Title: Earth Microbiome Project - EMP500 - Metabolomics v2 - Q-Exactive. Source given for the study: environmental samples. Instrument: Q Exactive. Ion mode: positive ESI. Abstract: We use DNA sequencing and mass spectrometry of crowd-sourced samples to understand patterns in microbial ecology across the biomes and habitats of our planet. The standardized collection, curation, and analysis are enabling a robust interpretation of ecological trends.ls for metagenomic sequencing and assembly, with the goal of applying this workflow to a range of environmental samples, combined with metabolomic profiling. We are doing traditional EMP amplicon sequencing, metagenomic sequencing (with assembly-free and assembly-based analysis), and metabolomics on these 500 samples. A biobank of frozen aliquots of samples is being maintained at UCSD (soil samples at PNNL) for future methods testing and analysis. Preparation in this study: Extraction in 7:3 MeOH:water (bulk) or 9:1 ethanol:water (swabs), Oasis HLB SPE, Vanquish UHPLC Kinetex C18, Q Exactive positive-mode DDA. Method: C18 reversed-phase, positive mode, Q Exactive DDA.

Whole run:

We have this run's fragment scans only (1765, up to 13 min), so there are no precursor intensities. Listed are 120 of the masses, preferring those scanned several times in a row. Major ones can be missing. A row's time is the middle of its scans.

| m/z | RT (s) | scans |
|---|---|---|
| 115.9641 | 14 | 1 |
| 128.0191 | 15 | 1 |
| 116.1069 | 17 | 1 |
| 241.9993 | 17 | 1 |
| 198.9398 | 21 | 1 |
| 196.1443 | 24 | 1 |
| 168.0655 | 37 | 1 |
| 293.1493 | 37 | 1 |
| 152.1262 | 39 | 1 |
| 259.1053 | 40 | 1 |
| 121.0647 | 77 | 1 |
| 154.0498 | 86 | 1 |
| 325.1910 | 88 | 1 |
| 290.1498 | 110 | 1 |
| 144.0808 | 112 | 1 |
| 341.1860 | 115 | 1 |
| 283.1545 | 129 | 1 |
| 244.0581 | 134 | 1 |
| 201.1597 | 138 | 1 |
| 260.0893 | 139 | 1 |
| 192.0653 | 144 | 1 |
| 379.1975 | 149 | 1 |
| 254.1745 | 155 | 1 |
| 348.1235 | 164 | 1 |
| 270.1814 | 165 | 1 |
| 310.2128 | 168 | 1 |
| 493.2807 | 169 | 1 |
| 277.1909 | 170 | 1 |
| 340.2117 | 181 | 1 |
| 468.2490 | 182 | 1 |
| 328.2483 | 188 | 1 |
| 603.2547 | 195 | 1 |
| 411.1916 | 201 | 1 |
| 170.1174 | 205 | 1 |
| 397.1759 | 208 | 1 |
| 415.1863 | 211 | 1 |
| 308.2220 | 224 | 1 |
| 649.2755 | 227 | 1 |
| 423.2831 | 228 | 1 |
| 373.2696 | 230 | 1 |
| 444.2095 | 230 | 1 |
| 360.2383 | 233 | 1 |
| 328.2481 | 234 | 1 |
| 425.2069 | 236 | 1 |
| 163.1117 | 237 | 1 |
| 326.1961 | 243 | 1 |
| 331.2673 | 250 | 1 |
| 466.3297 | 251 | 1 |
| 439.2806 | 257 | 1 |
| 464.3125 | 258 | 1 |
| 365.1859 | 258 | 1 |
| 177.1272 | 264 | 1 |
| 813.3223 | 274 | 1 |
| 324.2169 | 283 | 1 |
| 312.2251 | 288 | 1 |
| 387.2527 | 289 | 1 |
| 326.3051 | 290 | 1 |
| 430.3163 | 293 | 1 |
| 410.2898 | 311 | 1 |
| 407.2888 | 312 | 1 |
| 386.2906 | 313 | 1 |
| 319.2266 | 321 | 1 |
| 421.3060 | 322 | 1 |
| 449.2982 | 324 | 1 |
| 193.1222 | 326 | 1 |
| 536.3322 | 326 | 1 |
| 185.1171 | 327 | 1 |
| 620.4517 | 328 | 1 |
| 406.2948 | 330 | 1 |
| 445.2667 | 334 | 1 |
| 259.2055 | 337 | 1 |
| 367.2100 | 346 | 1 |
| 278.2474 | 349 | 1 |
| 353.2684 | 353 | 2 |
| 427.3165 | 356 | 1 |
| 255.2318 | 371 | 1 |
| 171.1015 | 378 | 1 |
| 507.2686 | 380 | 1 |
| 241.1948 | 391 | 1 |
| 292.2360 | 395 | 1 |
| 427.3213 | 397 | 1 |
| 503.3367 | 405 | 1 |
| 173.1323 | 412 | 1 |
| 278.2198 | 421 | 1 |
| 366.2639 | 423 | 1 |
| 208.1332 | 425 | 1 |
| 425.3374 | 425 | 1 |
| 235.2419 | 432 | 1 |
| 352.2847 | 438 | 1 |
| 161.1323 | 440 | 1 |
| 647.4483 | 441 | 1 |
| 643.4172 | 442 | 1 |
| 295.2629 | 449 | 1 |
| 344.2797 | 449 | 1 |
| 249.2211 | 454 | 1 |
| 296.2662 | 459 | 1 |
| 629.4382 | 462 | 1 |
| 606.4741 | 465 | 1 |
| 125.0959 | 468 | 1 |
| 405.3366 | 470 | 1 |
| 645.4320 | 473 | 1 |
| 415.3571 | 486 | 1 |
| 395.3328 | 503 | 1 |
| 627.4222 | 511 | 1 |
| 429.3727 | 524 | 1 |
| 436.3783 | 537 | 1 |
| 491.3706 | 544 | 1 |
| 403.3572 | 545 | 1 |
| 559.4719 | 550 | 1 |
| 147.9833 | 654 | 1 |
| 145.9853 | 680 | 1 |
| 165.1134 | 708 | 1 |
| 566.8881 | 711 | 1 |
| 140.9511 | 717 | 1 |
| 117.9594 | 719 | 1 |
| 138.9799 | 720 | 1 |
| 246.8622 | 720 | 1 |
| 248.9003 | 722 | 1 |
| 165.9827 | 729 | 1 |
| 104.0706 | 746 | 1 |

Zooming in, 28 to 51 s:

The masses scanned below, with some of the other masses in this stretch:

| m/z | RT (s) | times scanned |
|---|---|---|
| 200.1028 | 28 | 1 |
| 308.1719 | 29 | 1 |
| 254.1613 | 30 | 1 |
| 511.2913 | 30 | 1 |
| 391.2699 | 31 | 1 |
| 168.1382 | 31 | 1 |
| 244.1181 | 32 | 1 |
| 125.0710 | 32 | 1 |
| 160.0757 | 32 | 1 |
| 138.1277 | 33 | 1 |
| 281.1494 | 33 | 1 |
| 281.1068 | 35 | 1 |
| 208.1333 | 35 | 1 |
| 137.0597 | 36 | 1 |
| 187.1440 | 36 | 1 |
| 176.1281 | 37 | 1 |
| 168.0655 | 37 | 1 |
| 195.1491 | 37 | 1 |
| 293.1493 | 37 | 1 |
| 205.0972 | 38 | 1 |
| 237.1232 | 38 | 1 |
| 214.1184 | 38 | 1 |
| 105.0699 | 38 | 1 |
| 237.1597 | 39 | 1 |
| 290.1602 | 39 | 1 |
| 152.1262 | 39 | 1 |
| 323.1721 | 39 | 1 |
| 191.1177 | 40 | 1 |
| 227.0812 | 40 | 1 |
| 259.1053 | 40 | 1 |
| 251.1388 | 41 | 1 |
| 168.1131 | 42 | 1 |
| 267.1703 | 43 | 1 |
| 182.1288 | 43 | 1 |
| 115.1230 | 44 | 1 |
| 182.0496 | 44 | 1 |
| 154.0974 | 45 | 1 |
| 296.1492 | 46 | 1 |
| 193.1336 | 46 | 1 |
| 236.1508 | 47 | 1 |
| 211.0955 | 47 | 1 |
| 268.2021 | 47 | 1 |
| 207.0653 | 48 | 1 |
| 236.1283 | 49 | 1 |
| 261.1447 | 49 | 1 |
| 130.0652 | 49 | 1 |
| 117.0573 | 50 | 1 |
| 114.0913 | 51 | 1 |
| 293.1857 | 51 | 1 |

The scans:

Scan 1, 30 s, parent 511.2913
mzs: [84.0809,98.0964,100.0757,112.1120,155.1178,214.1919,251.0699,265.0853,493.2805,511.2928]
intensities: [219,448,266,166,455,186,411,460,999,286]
Likely formula C28H38N4O5 ([M+H]+, ion C28H39N4O5+). Estimated probability 0.96.
Peak assignments:
- 84.0809 = C5H10N+
- 98.0964 = C6H12N+
- 100.0757 = C5H10NO+
- 112.1120 = C7H14N+
- 155.1178 = C8H15N2O+
- 214.1919 = C11H24N3O+
- 251.0699 = C16H11O3+
- 265.0853 = C17H13O3+
- 493.2805 = C28H37N4O4+ loss of H2O
- 511.2928 = precursor

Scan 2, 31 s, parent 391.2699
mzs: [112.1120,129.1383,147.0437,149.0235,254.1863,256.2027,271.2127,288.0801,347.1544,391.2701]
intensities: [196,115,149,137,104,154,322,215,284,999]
Tentative composition C21H35N4O3+. Estimated probability 0.89.
Peak assignments:
- 112.1120 = C7H14N+
- 129.1383 = C7H17N2+
- 147.0437 = C9H7O2+
- 149.0235 = C8H5O3+
- 254.1863 = C13H24N3O2+ loss of C8H11NO
- 256.2027 = C13H26N3O2+ loss of C8H9NO
- 271.2127 = C13H27N4O2+ loss of C8H8O
- 391.2701 = precursor

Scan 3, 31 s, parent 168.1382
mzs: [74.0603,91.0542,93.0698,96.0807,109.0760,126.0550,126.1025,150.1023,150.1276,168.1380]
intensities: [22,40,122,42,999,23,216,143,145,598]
Tentative composition C10H18NO+.

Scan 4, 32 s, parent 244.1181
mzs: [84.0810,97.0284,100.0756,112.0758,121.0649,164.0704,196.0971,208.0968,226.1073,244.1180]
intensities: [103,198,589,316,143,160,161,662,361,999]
Ion formula C11H18NO5+; adduct and structure open. Estimated probability 0.99.
Peak assignments:
- 84.0810 = C5H10N+ loss of C6H8O5
- 97.0284 = C5H5O2+ loss of C6H13NO3
- 100.0756 = C5H10NO+ loss of C6H8O4
- 112.0758 = C6H10NO+ loss of C5H8O4
- 121.0649 = C8H9O+ loss of C3H9NO4
- 164.0704 = C9H10NO2+
- 196.0971 = C10H14NO3+ loss of CH4O2
- 208.0968 = C11H14NO3+ loss of 2 H2O
- 226.1073 = C11H16NO4+ loss of H2O
- 244.1180 = precursor
Candidates for C11H19NO6 [M+H-H2O]+, with the chance of each:
- O=C1CCCCN1CC1(O)OC(CO)C(O)C1O (in silico): 0.09
- O=C1CCCCN1CC1(O)OCC(O)C(O)C1O (in silico): 0.04
- something else: 0.87

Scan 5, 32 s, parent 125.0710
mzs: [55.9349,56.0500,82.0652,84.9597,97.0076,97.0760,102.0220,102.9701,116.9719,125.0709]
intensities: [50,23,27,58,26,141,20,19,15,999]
Likely formula C6H8N2O ([M+H]+, ion C6H9N2O+). Estimated probability 0.90.
Peak assignments:
- 56.0500 = C3H6N+ loss of C3H3NO
- 82.0652 = C5H8N+ loss of HNCO
- 97.0760 = C5H9N2+ loss of CO
- 125.0709 = precursor

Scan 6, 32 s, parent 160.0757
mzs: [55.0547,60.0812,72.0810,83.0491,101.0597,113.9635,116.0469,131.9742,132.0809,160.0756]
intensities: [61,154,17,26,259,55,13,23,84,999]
Likely formula C10H9NO ([M+H]+, ion C10H10NO+).

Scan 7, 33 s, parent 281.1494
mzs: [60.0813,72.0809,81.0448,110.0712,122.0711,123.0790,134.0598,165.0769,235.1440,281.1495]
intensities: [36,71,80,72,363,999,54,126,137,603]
Ion formula C14H21N2O4+; adduct and structure open. A better scan would help confirm this.

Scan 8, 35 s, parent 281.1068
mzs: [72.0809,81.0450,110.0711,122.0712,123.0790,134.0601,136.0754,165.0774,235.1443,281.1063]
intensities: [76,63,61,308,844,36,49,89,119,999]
[M+H]+ of C12H16N4O2S; best candidate, uncertain: Cc1ncc(Cn2c(C)c(CCO)sc2=O)c(N)n1. Estimated probability 0.64.
Peak assignments:
- 72.0809 = C4H10N+
- 81.0450 = C4H5N2+
- 110.0711 = C5H8N3+ loss of C7H9NO2S
- 122.0712 = C6H8N3+ loss of C6H9NO2S
- 123.0790 = C6H9N3+•
- 134.0601 = C8H8NO+ loss of C4H9N3OS
- 136.0754 = C8H10NO+ loss of C4H7N3OS
- 165.0774 = C7H9N4O+ loss of C5H8OS
- 281.1063 = precursor
Candidates for C12H16N4O2S [M+H]+, with the chance of each:
- Cc1ncc(Cn2c(C)c(CCO)sc2=O)c(N)n1: 0.64
- something else: 0.36

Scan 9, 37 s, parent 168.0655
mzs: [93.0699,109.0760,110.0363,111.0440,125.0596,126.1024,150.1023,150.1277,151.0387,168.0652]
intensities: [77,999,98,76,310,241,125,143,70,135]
Tentative composition C8H10NO3+. Some main peaks are unassigned, so the spectrum may be mixed.

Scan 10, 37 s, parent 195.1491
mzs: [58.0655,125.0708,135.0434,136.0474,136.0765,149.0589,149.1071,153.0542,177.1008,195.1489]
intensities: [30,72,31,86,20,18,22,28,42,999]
Tentative composition C11H19N2O+.

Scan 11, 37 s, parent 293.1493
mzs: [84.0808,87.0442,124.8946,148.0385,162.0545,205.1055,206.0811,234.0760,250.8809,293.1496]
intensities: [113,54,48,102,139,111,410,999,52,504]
Likely formula C15H21N2O4 ([M]+, ion C15H21N2O4+). A better scan would help confirm this. Estimated probability 0.75.
Peak assignments:
- 84.0808 = C5H10N+
- 87.0442 = C4H7O2+
- 148.0385 = C8H6NO2+ loss of C7H15NO2
- 162.0545 = C9H8NO2+ loss of C6H13NO2
- 206.0811 = C11H12NO3+ loss of C4H9NO
- 234.0760 = C12H12NO4+ loss of C3H9N
- 293.1496 = precursor
Candidates for C15H21N2O4 [M]+, with the chance of each:
- C[N+](C)(C)CCOC(=O)CC1(O)C(=O)Nc2ccccc21 (in silico): 0.16
- something else: 0.84

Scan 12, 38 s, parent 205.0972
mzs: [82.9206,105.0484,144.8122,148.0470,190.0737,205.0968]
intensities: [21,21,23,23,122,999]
Likely formula C11H12N2O2 ([M+H]+, ion C11H13N2O2+). Estimated probability 0.89.
Peak assignments:
- 190.0737 = C10H10N2O2+•
- 205.0968 = precursor

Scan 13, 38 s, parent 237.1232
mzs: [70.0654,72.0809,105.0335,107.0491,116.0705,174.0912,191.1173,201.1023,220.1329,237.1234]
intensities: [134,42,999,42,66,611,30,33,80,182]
[M+H]+ of C12H16N2O3; best candidate, uncertain: n5-benzoylornithine, NC(CCCNC(=O)c1ccccc1)C(=O)O. Estimated probability 0.66. Likely class: Carboxylic acids and derivatives.
Peak assignments:
- 70.0654 = C4H8N+ loss of C8H9NO3
- 72.0809 = C4H10N+ loss of C8H7NO3
- 105.0335 = C7H5O+ loss of C5H12N2O2
- 107.0491 = C7H7O+ loss of C5H10N2O2
- 116.0705 = C5H10NO2+ loss of C7H7NO
- 174.0912 = C11H12NO+ loss of CH5NO2
- 237.1234 = precursor
Candidates for C12H16N2O3 [M+H]+, with the chance of each:
- n5-benzoylornithine, NC(CCCNC(=O)c1ccccc1)C(=O)O: 0.66
- 5-amino-2-benzamidopentanoic acid, NCCCC(NC(=O)c1ccccc1)C(=O)O: 0.07
- something else: 0.27

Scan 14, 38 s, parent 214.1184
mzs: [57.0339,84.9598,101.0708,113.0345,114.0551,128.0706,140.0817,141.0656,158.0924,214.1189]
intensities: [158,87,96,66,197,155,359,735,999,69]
Likely formula C9H15N3O3 ([M+H]+, ion C9H16N3O3+). Estimated probability 0.75.
Peak assignments:
- 57.0339 = C3H5O+ loss of C6H11N3O2
- 101.0708 = C4H9N2O+ loss of C5H7NO2
- 113.0345 = C4H5N2O2+ loss of C5H11NO
- 114.0551 = C5H8NO2+ loss of C4H8N2O
- 128.0706 = C6H10NO2+ loss of C3H6N2O
- 140.0817 = C6H10N3O+ loss of C3H6O2
- 141.0656 = C6H9N2O2+ loss of C3H7NO
- 158.0924 = C6H12N3O2+ loss of C3H4O
- 214.1189 = precursor

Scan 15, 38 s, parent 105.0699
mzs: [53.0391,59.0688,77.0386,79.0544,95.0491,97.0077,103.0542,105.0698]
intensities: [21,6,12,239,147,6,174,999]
Ion formula C8H9+; adduct and structure open.

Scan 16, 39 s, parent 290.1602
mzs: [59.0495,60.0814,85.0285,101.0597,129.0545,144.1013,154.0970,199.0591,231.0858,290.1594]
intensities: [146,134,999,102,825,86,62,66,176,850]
Level 3: CAR 6:1;O2 | C13H23NO6 | [M+H]+.
Peak assignments:
- 59.0495 = C3H7O+
- 60.0814 = C3H10N+
- 85.0285 = C4H5O2+
- 101.0597 = C5H9O2+ loss of C8H15NO4
- 129.0545 = C6H9O3+ loss of C7H15NO3
- 144.1013 = C7H14NO2+ loss of C6H10O4
- 231.0858 = C10H15O6+ loss of C3H9N
- 290.1594 = precursor

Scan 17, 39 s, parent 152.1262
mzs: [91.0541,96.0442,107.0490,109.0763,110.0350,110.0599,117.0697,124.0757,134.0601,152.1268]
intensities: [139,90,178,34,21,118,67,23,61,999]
Tentative composition C9H15N2+. The selected precursor is its M+1 isotope peak.

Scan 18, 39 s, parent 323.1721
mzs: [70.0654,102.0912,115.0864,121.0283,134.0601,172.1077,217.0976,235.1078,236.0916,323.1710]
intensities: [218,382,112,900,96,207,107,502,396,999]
Likely formula C15H22N4O4 ([M+H]+, ion C15H23N4O4+). Estimated probability 0.84.
Peak assignments:
- 70.0654 = C4H8N+
- 102.0912 = C5H12NO+
- 115.0864 = C5H11N2O+
- 121.0283 = C7H5O2+
- 134.0601 = C8H8NO+ loss of C7H15N3O3
- 172.1077 = C7H14N3O2+ loss of C8H9NO2
- 217.0976 = C12H13N2O2+ loss of C3H10N2O2
- 235.1078 = C12H15N2O3+ loss of C3H8N2O
- 236.0916 = C12H14NO4+ loss of C3H9N3
- 323.1710 = precursor

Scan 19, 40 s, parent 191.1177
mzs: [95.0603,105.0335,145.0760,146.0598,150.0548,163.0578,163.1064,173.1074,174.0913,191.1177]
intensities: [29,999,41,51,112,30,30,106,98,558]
Likely formula C11H14N2O ([M+H]+, ion C11H15N2O+). Estimated probability 0.94.
Peak assignments:
- 105.0335 = C7H5O+ loss of C4H10N2
- 145.0760 = C9H9N2+ loss of C2H6O
- 146.0598 = C9H8NO+ loss of C2H7N
- 173.1074 = C11H13N2+ loss of H2O
- 174.0913 = C11H12NO+ loss of NH3
- 191.1177 = precursor

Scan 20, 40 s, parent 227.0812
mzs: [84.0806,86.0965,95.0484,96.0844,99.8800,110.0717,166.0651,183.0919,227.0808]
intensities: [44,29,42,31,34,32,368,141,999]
Likely formula C13H10N2O2 ([M+H]+, ion C13H11N2O2+). Estimated probability 0.82.
Peak assignments:
- 95.0484 = C6H7O+ loss of C7H4N2O
- 166.0651 = C12H8N+ loss of CH3NO2
- 183.0919 = C12H11N2+ loss of CO2
- 227.0808 = precursor

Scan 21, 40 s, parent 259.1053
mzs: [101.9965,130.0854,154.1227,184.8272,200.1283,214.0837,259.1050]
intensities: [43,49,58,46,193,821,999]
Elutes with scan 13, and the two masses fit one molecule, C12H16N2O3, as [M+H]+ there and [M+Na]+ here. That would make the ion C12H16N2NaO3+.
Peak assignments:
- 130.0854 = C6H12NO2+ loss of C6H4NNaO
- 154.1227 = C9H16NO+ loss of C3NNaO2
- 214.0837 = C11H13NNaO2+ loss of CH3NO
- 259.1050 = precursor
Candidates for C12H16N2O3 [M+Na]+, with the chance of each:
- beta-Ala-Phe, NCCC(=O)NC(Cc1ccccc1)C(=O)O: 0.11
- 5-amino-2-benzamidopentanoic acid, NCCCC(NC(=O)c1ccccc1)C(=O)O: 0.06
- something else: 0.83

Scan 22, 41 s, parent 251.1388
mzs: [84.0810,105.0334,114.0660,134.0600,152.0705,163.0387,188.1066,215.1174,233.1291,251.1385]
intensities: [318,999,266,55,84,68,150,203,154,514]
[M+H]+ of C13H18N2O3; best candidate, uncertain: 6-amino-2-benzamidohexanoic acid, NCCCCC(NC(=O)c1ccccc1)C(=O)O. Estimated probability 0.59.
Peak assignments:
- 84.0810 = C5H10N+ loss of C8H9NO3
- 105.0334 = C7H5O+ loss of C6H14N2O2
- 134.0600 = C8H8NO+ loss of C5H11NO2
- 152.0705 = C8H10NO2+ loss of C5H9NO
- 163.0387 = C9H7O3+ loss of C4H12N2
- 188.1066 = C12H14NO+ loss of CH5NO2
- 215.1174 = C13H15N2O+ loss of 2 H2O
- 233.1291 = C13H17N2O2+ loss of H2O
- 251.1385 = precursor
Candidates for C13H18N2O3 [M+H]+, with the chance of each:
- 6-amino-2-benzamidohexanoic acid, NCCCCC(NC(=O)c1ccccc1)C(=O)O: 0.59
- 2-amino-6-(phenylformamido)hexanoic acid, NC(CCCCNC(=O)c1ccccc1)C(=O)O: 0.04
- something else: 0.37

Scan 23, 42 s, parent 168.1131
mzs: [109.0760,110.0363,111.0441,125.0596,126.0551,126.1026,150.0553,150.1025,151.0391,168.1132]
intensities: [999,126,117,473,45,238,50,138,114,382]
Likely formula C8H13N3O ([M+H]+, ion C8H14N3O+). Estimated probability 0.84.
Peak assignments:
- 109.0760 = C6H9N2+ loss of C2H5NO
- 126.1026 = C6H12N3+ loss of C2H2O
- 150.1025 = C8H12N3+ loss of H2O
- 168.1132 = precursor

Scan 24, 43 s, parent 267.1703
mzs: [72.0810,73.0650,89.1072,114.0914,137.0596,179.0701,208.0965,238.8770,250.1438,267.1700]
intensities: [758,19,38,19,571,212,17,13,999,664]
[M+H]+ of C14H22N2O3; best candidate, uncertain: COc1cc(CCC(=O)NCCCCN)ccc1O. Estimated probability 0.69. Likely class: Phenols.
Peak assignments:
- 72.0810 = C4H10N+ loss of C10H13NO3
- 137.0596 = C8H9O2+ loss of C6H14N2O
- 179.0701 = C10H11O3+ loss of C4H12N2
- 250.1438 = C14H20NO3+ loss of NH3
- 267.1700 = precursor
Candidates for C14H22N2O3 [M+H]+, with the chance of each:
- COc1cc(CCC(=O)NCCCCN)ccc1O: 0.69
- something else: 0.31

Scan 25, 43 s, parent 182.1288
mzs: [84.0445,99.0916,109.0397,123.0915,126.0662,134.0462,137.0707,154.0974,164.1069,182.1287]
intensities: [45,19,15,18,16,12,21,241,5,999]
[M+H]+ of C9H15N3O; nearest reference CCN(CC)c1nc(=O)cc(C)[nH]1, or a close isomer.
Peak assignments:
- 84.0445 = C4H6NO+ loss of C5H10N2
- 99.0916 = C5H11N2+ loss of C4H5NO
- 109.0397 = C5H5N2O+ loss of C4H11N
- 126.0662 = C5H8N3O+ loss of C4H8
- 137.0707 = C7H9N2O+ loss of C2H7N
- 154.0974 = C7H12N3O+ loss of C2H4
- 182.1287 = precursor

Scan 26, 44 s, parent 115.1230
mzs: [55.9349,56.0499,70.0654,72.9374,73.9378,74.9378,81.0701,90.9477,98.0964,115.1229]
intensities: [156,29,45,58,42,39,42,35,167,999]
Likely formula C6H14N2 ([M+H]+, ion C6H15N2+).

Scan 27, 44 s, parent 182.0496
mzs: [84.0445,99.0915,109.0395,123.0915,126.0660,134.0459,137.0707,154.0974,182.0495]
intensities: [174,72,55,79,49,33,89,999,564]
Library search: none. No confident formula. Fragments with one fitting formula: 137.0707 C7H9N2O+, 109.0395 C5H5N2O+.

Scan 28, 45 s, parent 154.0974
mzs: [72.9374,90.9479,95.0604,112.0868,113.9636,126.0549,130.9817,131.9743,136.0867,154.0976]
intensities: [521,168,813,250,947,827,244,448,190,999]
Likely formula C7H11N3O ([M+H]+, ion C7H12N3O+).

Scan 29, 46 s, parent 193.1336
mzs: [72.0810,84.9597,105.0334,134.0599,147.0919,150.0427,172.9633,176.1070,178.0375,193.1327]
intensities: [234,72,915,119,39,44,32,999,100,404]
[M+H]+ of C11H16N2O; best candidate, uncertain: Aminobutyl benzamide, NCCCCNC(=O)c1ccccc1. Estimated probability 0.67. Likely class: Benzene and substituted derivatives.
Peak assignments:
- 72.0810 = C4H10N+ loss of C7H7NO
- 105.0334 = C7H5O+ loss of C4H12N2
- 134.0599 = C8H8NO+ loss of C3H9N
- 176.1070 = C11H14NO+ loss of NH3
- 193.1327 = precursor
Candidates for C11H16N2O [M+H]+, with the chance of each:
- Aminobutyl benzamide, NCCCCNC(=O)c1ccccc1: 0.67
- something else: 0.33

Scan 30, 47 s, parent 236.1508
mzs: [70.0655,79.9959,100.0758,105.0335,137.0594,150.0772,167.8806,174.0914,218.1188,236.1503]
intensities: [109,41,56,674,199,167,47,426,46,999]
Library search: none. Candidate ion formulas, none certain: C11H18N5O+ 0.61. Assuming C11H18N5O+: assigned product ions: 150.0772 C6H8N5+, 105.0335 C7H5O+, 100.0758 C5H10NO+, 70.0655 C4H8N+.

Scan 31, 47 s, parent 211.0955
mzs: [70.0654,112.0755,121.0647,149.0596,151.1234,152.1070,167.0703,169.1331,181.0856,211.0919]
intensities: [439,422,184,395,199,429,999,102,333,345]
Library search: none. No confident formula. Mass differences fit CH2O to 181.0856. Fragments with one fitting formula: 167.0703 C9H11O3+, 121.0647 C8H9O+, 70.0654 C4H8N+. Possible markers: 70.0654 (proline immonium).

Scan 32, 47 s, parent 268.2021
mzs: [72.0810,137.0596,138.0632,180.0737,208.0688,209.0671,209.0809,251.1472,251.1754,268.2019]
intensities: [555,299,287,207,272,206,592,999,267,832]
Ion formula C14H26N3O2+; adduct and structure open. A better scan would help confirm this.

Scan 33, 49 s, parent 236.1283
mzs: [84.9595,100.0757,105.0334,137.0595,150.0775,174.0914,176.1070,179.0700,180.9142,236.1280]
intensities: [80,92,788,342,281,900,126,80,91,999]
Likely formula C13H17NO3 ([M+H]+, ion C13H18NO3+). Estimated probability 0.82.
Peak assignments:
- 100.0757 = C5H10NO+ loss of C8H8O2
- 105.0334 = C7H5O+ loss of C6H13NO2
- 137.0595 = C8H9O2+ loss of C5H9NO
- 174.0914 = C11H12NO+ loss of C2H6O2
- 176.1070 = C11H14NO+ loss of C2H4O2
- 179.0700 = C10H11O3+ loss of C3H7N
- 236.1280 = precursor
Candidates for C13H17NO3 [M+H]+, with the chance of each:
- O=C(c1ccccc1)C(O)CN1CCOCC1 (in silico): 0.07
- methyl (2S)-2-benzamidopentanoate, CCCC(NC(=O)c1ccccc1)C(=O)OC: 0.07
- something else: 0.86

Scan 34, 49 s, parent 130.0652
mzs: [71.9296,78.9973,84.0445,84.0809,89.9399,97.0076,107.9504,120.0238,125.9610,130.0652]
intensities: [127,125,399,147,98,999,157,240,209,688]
Tentative composition C9H8N+. Some main peaks are unassigned, so the spectrum may be mixed.

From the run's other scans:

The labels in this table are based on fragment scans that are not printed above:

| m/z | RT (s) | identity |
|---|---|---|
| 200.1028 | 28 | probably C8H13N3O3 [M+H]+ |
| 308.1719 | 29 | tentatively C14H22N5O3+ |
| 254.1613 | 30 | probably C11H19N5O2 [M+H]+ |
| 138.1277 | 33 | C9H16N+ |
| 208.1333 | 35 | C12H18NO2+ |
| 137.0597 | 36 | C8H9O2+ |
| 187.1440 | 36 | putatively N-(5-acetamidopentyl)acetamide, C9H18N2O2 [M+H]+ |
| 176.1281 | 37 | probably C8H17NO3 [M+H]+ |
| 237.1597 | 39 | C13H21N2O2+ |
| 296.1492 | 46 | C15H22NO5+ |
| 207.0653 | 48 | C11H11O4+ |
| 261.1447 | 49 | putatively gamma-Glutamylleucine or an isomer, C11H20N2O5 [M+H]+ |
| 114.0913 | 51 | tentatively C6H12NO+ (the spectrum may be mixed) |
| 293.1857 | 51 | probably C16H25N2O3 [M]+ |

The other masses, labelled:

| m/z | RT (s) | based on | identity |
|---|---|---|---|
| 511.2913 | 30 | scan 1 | probably C28H38N4O5 [M+H]+ |
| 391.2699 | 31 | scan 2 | tentatively C21H35N4O3+ |
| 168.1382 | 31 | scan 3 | tentatively C10H18NO+ |
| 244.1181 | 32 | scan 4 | C11H18NO5+ |
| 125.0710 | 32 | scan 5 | probably C6H8N2O [M+H]+ |
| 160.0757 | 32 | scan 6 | probably C10H9NO [M+H]+ |
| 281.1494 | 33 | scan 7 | probably C14H21N2O4+ |
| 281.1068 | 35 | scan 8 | tentatively Cc1ncc(Cn2c(C)c(CCO)sc2=O)c(N)n1, C12H16N4O2S [M+H]+ |
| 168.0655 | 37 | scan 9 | tentatively C8H10NO3+ (the spectrum may be mixed) |
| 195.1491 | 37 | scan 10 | tentatively C11H19N2O+ |
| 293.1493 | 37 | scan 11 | probably C15H21N2O4 [M]+ |
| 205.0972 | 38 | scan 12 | probably C11H12N2O2 [M+H]+ |
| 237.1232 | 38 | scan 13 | tentatively n5-benzoylornithine, C12H16N2O3 [M+H]+ |
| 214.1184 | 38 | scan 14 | probably C9H15N3O3 [M+H]+ |
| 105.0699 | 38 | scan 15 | probably C8H9+ |
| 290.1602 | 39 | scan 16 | CAR 6:1;O2, C13H23NO6 [M+H]+ |
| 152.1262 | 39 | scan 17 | perhaps an isotope peak of C9H15N2+ |
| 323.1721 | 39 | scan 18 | probably C15H22N4O4 [M+H]+ |
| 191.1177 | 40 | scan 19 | probably C11H14N2O [M+H]+ |
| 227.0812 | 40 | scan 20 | probably C13H10N2O2 [M+H]+ |
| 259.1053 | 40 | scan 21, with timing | probably [M+Na]+ of the molecule that gives 237.1232 (tentatively n5-benzoylornithine) |
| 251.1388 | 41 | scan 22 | tentatively 6-amino-2-benzamidohexanoic acid, C13H18N2O3 [M+H]+ |
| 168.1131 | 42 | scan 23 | probably C8H13N3O [M+H]+ |
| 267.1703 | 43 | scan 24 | tentatively COc1cc(CCC(=O)NCCCCN)ccc1O, C14H22N2O3 [M+H]+ |
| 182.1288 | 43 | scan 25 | tentatively CCN(CC)c1nc(=O)cc(C)[nH]1 or an isomer, C9H15N3O [M+H]+ |
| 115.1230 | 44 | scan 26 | probably C6H14N2 [M+H]+ |
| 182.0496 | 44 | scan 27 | unassigned |
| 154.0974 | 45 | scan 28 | probably C7H11N3O [M+H]+ |
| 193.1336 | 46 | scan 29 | tentatively Aminobutyl benzamide, C11H16N2O [M+H]+ |
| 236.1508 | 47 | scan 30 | unassigned |
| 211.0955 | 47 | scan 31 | unassigned |
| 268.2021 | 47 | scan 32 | probably C14H26N3O2+ |
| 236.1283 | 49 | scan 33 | probably C13H17NO3 [M+H]+ |
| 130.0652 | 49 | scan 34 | tentatively C9H8N+ (the spectrum may be mixed) |
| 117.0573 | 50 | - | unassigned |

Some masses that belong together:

- At 38 s, 2 masses probably come from one molecule, tentatively n5-benzoylornithine (C12H16N2O3): 237.1232 [M+H]+ and 259.1053 [M+Na]+.